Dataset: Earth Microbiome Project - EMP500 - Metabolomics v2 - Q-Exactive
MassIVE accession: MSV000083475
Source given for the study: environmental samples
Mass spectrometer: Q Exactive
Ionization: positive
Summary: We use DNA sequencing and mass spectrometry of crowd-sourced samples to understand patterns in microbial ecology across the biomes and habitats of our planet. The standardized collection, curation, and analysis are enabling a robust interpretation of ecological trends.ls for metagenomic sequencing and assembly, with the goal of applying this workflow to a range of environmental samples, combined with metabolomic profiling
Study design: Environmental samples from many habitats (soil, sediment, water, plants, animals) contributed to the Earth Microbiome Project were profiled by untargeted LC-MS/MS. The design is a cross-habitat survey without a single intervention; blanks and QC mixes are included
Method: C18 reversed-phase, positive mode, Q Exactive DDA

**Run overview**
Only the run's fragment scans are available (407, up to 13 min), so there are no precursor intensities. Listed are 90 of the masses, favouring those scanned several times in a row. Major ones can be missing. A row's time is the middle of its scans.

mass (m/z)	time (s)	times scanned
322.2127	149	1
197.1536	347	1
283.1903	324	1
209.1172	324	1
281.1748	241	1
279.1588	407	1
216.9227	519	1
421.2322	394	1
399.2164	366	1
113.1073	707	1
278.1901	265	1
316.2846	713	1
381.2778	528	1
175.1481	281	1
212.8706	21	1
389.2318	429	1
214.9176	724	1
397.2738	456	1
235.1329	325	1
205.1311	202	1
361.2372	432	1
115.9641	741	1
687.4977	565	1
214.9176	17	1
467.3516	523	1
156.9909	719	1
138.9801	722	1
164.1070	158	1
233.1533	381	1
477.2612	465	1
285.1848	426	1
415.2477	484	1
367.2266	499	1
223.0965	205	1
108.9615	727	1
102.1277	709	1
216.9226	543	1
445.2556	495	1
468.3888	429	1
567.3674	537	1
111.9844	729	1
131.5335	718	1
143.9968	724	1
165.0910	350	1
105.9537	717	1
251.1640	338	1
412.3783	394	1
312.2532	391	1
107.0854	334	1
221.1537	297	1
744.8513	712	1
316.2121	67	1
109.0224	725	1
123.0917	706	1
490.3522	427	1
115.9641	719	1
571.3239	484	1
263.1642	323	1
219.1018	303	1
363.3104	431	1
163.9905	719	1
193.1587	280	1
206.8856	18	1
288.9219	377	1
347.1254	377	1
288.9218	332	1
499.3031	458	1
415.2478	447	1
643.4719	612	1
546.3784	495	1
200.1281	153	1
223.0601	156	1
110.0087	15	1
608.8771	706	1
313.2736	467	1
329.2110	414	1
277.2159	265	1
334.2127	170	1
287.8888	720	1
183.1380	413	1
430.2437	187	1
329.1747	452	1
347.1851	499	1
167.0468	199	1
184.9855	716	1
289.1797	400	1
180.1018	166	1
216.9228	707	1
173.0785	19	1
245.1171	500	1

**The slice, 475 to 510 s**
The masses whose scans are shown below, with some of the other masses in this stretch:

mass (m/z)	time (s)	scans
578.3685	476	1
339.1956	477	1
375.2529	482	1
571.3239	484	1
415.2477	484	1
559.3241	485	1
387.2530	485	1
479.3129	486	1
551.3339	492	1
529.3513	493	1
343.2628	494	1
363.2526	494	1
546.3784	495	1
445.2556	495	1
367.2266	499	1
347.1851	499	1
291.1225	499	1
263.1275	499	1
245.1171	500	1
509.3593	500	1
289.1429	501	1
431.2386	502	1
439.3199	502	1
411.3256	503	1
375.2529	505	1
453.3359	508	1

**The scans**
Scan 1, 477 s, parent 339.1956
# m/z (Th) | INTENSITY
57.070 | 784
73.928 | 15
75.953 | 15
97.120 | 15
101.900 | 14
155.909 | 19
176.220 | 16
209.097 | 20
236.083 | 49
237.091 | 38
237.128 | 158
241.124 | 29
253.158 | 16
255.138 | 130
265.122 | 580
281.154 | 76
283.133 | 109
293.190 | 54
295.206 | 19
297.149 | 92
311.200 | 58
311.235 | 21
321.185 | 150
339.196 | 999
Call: The ion is C22H27O3+.
Peak formulas, by exact mass: 57.070 C4H9+ | 237.091 C16H13O2+ | 237.128 C17H17O+ | 255.138 C17H19O2+ (C5H8O lost) | 265.122 C18H17O2+ (C4H10O lost) | 281.154 C19H21O2+ (C3H6O lost) | 283.133 C18H19O3+ (C4H8 lost) | 293.190 C21H25O+ (CH2O2 lost) | 297.149 C19H21O3+ (C3H6 lost) | 311.200 C21H27O2+ (CO lost) | 321.185 C22H25O2+ (H2O lost) | 339.196 C22H27O3+ precursor

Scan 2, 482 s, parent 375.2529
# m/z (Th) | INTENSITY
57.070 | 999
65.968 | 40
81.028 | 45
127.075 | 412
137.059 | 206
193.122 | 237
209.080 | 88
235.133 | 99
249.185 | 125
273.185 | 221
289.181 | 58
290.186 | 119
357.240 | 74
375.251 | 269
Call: The ion is C23H35O4+.
Peak formulas, by exact mass: 57.070 C4H9+ | 127.075 C7H11O2+ | 137.059 C8H9O2+ | 193.122 C12H17O2+ | 209.080 C11H13O4+ | 235.133 C14H19O3+ | 249.185 C16H25O2+ | 273.185 C18H25O2+ | 375.251 C23H35O4+ precursor

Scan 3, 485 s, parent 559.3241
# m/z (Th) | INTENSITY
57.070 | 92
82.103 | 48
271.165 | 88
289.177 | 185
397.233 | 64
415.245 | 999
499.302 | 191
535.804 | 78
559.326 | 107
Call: Ion C30H48NaO8+, likely [M+Na]+ of C30H48O8; structure open.
Peak formulas, by exact mass: 57.070 C4H9+ | 289.177 C16H26NaO3+ | 415.245 C23H36NaO5+ | 499.302 C28H44NaO6+ (C2H4O2 lost) | 559.326 C30H48NaO8+ precursor

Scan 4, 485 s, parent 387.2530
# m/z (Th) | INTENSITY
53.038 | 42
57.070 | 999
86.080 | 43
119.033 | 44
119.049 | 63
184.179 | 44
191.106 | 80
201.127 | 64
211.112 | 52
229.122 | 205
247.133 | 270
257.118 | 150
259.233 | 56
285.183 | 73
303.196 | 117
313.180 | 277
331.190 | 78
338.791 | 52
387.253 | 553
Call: The ion is C24H35O4+.
Peak formulas, by exact mass: 53.038 C4H5+ | 57.070 C4H9+ | 119.033 C4H7O4+ | 119.049 C8H7O+ | 191.106 C12H15O2+ | 201.127 C14H17O+ | 211.112 C15H15O+ | 229.122 C15H17O2+ | 247.133 C15H19O3+ | 257.118 C16H17O3+ | 303.196 C19H27O3+ (C5H8O lost) | 313.180 C20H25O3+ (C4H10O lost) | 331.190 C20H27O4+ (C4H8 lost) | 387.253 C24H35O4+ precursor

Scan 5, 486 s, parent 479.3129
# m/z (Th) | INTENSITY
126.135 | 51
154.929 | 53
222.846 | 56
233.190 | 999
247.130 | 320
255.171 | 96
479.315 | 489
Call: The ion is C29H44NaO4+. This ion alone may not settle the call.
Peak formulas, by exact mass: 233.190 C16H25O+ | 247.130 C13H20NaO3+ | 479.315 C29H44NaO4+ precursor

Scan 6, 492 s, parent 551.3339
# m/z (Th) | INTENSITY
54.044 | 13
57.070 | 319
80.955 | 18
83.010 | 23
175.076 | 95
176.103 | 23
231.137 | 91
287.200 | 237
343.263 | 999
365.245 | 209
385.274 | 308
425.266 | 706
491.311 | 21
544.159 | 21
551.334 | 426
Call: Ion C32H48NaO6+, likely [M+Na]+ of C32H48O6; structure open.
Peak formulas, by exact mass: 57.070 C4H9+ | 175.076 C11H11O2+ | 231.137 C15H19O2+ | 287.200 C19H27O2+ | 343.263 C23H35O2+ | 365.245 C23H34NaO2+ | 385.274 C25H37O3+ | 425.266 C25H38NaO4+ | 551.334 C32H48NaO6+ precursor

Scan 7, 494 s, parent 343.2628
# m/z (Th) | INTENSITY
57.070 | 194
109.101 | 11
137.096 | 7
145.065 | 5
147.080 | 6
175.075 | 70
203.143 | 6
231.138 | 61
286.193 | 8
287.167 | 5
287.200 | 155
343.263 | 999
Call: The ion is C23H35O2+.
Peak formulas, by exact mass: 57.070 C4H9+ | 109.101 C8H13+ | 175.075 C11H11O2+ | 231.138 C15H19O2+ | 287.200 C19H27O2+ (C4H8 lost) | 343.263 C23H35O2+ precursor

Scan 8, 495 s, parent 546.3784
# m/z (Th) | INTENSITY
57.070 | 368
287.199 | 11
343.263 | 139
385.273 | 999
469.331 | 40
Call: Appears at about the same time as scan 6, and the two masses fit one molecule, C32H48O6, as [M+Na]+ there and [M+NH4]+ here. So this ion is probably C32H52NO6+.
Peak formulas, by exact mass: 57.070 C4H9+ | 343.263 C23H35O2+ | 385.273 C25H37O3+

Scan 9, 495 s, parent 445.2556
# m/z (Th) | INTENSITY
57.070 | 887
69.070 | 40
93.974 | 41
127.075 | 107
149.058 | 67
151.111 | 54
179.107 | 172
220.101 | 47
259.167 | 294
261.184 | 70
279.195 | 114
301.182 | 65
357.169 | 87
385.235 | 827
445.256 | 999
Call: Ion C24H38NaO6+, likely [M+Na]+ of C24H38O6; structure open.
Peak formulas, by exact mass: 57.070 C4H9+ | 69.070 C5H9+ | 127.075 C7H11O2+ | 149.058 C7H10NaO2+ | 151.111 C10H15O+ | 179.107 C11H15O2+ | 259.167 C15H24NaO2+ | 279.195 C17H27O3+ | 385.235 C22H34NaO4+ (C2H4O2 lost) | 445.256 C24H38NaO6+ precursor

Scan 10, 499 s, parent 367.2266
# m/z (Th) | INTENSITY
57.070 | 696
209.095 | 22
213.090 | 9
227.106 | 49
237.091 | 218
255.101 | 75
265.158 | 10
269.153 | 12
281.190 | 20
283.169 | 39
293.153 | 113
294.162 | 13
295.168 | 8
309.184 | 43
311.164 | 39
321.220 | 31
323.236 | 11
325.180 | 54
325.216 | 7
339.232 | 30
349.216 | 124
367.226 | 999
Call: The ion is C24H31O3+.
Peak formulas, by exact mass: 57.070 C4H9+ | 227.106 C15H15O2+ | 237.091 C16H13O2+ | 255.101 C16H15O3+ | 283.169 C19H23O2+ (C5H8O lost) | 293.153 C20H21O2+ (C4H10O lost) | 309.184 C21H25O2+ (C3H6O lost) | 311.164 C20H23O3+ (C4H8 lost) | 321.220 C23H29O+ (CH2O2 lost) | 325.180 C21H25O3+ (C3H6 lost) | 339.232 C23H31O2+ (CO lost) | 349.216 C24H29O2+ (H2O lost) | 367.226 C24H31O3+ precursor

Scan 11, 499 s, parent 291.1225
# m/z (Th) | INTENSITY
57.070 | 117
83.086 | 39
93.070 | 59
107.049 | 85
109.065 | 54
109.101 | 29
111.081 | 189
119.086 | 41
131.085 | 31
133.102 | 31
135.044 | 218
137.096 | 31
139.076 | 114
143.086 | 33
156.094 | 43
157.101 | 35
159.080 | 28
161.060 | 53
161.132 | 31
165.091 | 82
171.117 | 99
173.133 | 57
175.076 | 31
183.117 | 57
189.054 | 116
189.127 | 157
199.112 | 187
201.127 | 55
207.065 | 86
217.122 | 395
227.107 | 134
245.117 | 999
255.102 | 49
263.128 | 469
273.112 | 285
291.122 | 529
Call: The ion is C16H19O5+.
Peak formulas, by exact mass: 57.070 C4H9+ | 93.070 C7H9+ | 107.049 C7H7O+ | 109.065 C7H9O+ | 111.081 C7H11O+ | 119.086 C9H11+ | 135.044 C8H7O2+ | 139.076 C8H11O2+ | 161.060 C10H9O2+ | 165.091 C10H13O2+ | 171.117 C13H15+ | 173.133 C13H17+ | 183.117 C14H15+ | 189.054 C11H9O3+ | 189.127 C13H17O+ | 199.112 C14H15O+ (C2H4O4 lost) | 201.127 C14H17O+ (C2H2O4 lost) | 207.065 C11H11O4+ (C5H8O lost) | 217.122 C14H17O2+ (C2H2O3 lost) | 227.107 C15H15O2+ (CH2O2 + H2O lost) | 245.117 C15H17O3+ (CH2O2 lost) | 255.102 C16H15O3+ (2 H2O lost) | 263.128 C15H19O4+ (CO lost) | 273.112 C16H17O4+ (H2O lost) | 291.122 C16H19O5+ precursor

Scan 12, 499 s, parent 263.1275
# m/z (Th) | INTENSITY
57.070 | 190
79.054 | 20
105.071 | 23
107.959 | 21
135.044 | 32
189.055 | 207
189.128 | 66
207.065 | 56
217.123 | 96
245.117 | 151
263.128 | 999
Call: The ion is C15H19O4+.
Peak formulas, by exact mass: 57.070 C4H9+ | 79.054 C6H7+ | 105.071 C8H9+ | 135.044 C8H7O2+ | 189.055 C11H9O3+ (C4H10O lost) | 189.128 C13H17O+ (C2H2O3 lost) | 207.065 C11H11O4+ (C4H8 lost) | 217.123 C14H17O2+ (CH2O2 lost) | 245.117 C15H17O3+ (H2O lost) | 263.128 C15H19O4+ precursor

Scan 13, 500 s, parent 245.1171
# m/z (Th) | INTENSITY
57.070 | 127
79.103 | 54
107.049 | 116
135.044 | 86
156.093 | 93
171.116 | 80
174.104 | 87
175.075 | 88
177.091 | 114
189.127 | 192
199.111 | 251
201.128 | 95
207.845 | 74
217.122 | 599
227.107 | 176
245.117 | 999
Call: The ion is C15H17O3+.
Peak formulas, by exact mass: 57.070 C4H9+ | 107.049 C7H7O+ | 135.044 C8H7O2+ | 156.093 C12H12+• | 171.116 C13H15+ (C2H2O3 lost) | 174.104 C12H14O+• | 175.075 C11H11O2+ (C4H6O lost) | 177.091 C11H13O2+ (C4H4O lost) | 189.127 C13H17O+ (C2O2 lost) | 199.111 C14H15O+ (CH2O2 lost) | 201.128 C14H17O+ (CO2 lost) | 217.122 C14H17O2+ (CO lost) | 227.107 C15H15O2+ (H2O lost) | 245.117 C15H17O3+ precursor

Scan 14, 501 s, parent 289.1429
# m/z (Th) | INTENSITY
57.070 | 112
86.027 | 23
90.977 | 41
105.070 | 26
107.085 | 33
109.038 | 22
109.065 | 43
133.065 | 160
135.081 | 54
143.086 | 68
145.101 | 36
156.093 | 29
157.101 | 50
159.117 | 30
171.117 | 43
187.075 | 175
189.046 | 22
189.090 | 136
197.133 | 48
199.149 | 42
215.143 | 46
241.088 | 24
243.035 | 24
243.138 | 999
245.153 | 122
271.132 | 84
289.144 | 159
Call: The ion is C17H21O4+.
Peak formulas, by exact mass: 57.070 C4H9+ | 109.065 C7H9O+ | 133.065 C9H9O+ | 135.081 C9H11O+ | 143.086 C11H11+ | 157.101 C12H13+ | 171.117 C13H15+ | 187.075 C12H11O2+ | 189.090 C12H13O2+ | 197.133 C15H17+ (C2H4O4 lost) | 199.149 C15H19+ (C2H2O4 lost) | 215.143 C15H19O+ (C2H2O3 lost) | 243.138 C16H19O2+ (CH2O2 lost) | 245.153 C16H21O2+ (CO2 lost) | 271.132 C17H19O3+ (H2O lost) | 289.144 C17H21O4+ precursor

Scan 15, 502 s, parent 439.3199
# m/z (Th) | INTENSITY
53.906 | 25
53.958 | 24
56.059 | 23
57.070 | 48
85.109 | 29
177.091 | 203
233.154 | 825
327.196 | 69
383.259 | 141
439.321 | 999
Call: Ion C29H43O3+, likely [M+H]+ of C29H42O3; structure open.
Peak formulas, by exact mass: 57.070 C4H9+ | 177.091 C11H13O2+ | 233.154 C15H21O2+ | 327.196 C21H27O3+ | 439.321 C29H43O3+ precursor

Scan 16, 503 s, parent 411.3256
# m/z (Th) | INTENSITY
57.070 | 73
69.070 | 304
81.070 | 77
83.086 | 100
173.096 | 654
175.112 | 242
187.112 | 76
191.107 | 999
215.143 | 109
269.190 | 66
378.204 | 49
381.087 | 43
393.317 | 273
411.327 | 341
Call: The ion is C28H43O2+. Class: Steroids and steroid derivatives.
Peak formulas, by exact mass: 57.070 C4H9+ | 69.070 C5H9+ | 81.070 C6H9+ | 83.086 C6H11+ | 173.096 C12H13O+ | 175.112 C12H15O+ | 187.112 C13H15O+ | 191.107 C12H15O2+ | 215.143 C15H19O+ | 269.190 C19H25O+ | 411.327 C28H43O2+ precursor

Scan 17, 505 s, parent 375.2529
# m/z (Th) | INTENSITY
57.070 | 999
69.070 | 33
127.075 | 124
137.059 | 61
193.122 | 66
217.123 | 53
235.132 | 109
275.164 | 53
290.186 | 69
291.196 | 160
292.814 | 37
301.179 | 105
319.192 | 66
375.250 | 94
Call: The ion is C23H35O4+.
Peak formulas, by exact mass: 57.070 C4H9+ | 127.075 C7H11O2+ | 137.059 C8H9O2+ | 193.122 C12H17O2+ | 217.123 C14H17O2+ | 235.132 C14H19O3+ | 275.164 C17H23O3+ | 291.196 C18H27O3+ (C5H8O lost) | 301.179 C19H25O3+ (C4H10O lost) | 375.250 C23H35O4+ precursor

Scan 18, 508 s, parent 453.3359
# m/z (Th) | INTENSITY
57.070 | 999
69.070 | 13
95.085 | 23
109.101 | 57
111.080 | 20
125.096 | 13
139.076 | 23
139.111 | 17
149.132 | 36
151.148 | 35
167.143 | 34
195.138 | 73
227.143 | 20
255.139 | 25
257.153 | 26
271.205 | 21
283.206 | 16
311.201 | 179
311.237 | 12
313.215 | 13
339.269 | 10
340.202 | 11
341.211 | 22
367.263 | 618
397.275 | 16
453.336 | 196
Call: The ion is C30H45O3+.
Peak formulas, by exact mass: 57.070 C4H9+ | 109.101 C8H13+ | 195.138 C12H19O2+ | 311.201 C21H27O2+ | 367.263 C25H35O2+ (C5H10O lost) | 453.336 C30H45O3+ precursor

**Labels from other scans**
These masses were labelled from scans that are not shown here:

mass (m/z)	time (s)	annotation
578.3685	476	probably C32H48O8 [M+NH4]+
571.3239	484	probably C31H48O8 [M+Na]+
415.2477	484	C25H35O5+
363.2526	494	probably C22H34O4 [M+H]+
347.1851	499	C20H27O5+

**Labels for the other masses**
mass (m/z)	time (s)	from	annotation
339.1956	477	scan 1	C22H27O3+
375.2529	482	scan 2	C23H35O4+
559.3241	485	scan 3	probably C30H48O8 [M+Na]+
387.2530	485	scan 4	C24H35O4+
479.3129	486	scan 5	probably C29H44NaO4+
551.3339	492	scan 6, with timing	probably [M+Na]+ of the molecule that gives 546.3784 (C32H48O6)
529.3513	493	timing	probably [M+H]+ of the molecule that gives 546.3784 (C32H48O6)
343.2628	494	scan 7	C23H35O2+
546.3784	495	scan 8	probably C32H48O6 [M+NH4]+
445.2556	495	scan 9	probably C24H38O6 [M+Na]+
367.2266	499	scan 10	C24H31O3+
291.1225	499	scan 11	C16H19O5+
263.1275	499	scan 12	C15H19O4+
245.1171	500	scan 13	C15H17O3+
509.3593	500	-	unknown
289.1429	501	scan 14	C17H21O4+
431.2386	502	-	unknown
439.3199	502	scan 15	probably C29H42O3 [M+H]+
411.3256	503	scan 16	C28H43O2+
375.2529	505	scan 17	C23H35O4+
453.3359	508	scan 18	C30H45O3+

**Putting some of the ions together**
- At 495 s, 3 masses probably come from one molecule, C32H48O6: 546.3784 [M+NH4]+, 529.3513 [M+H]+ and 551.3339 [M+Na]+.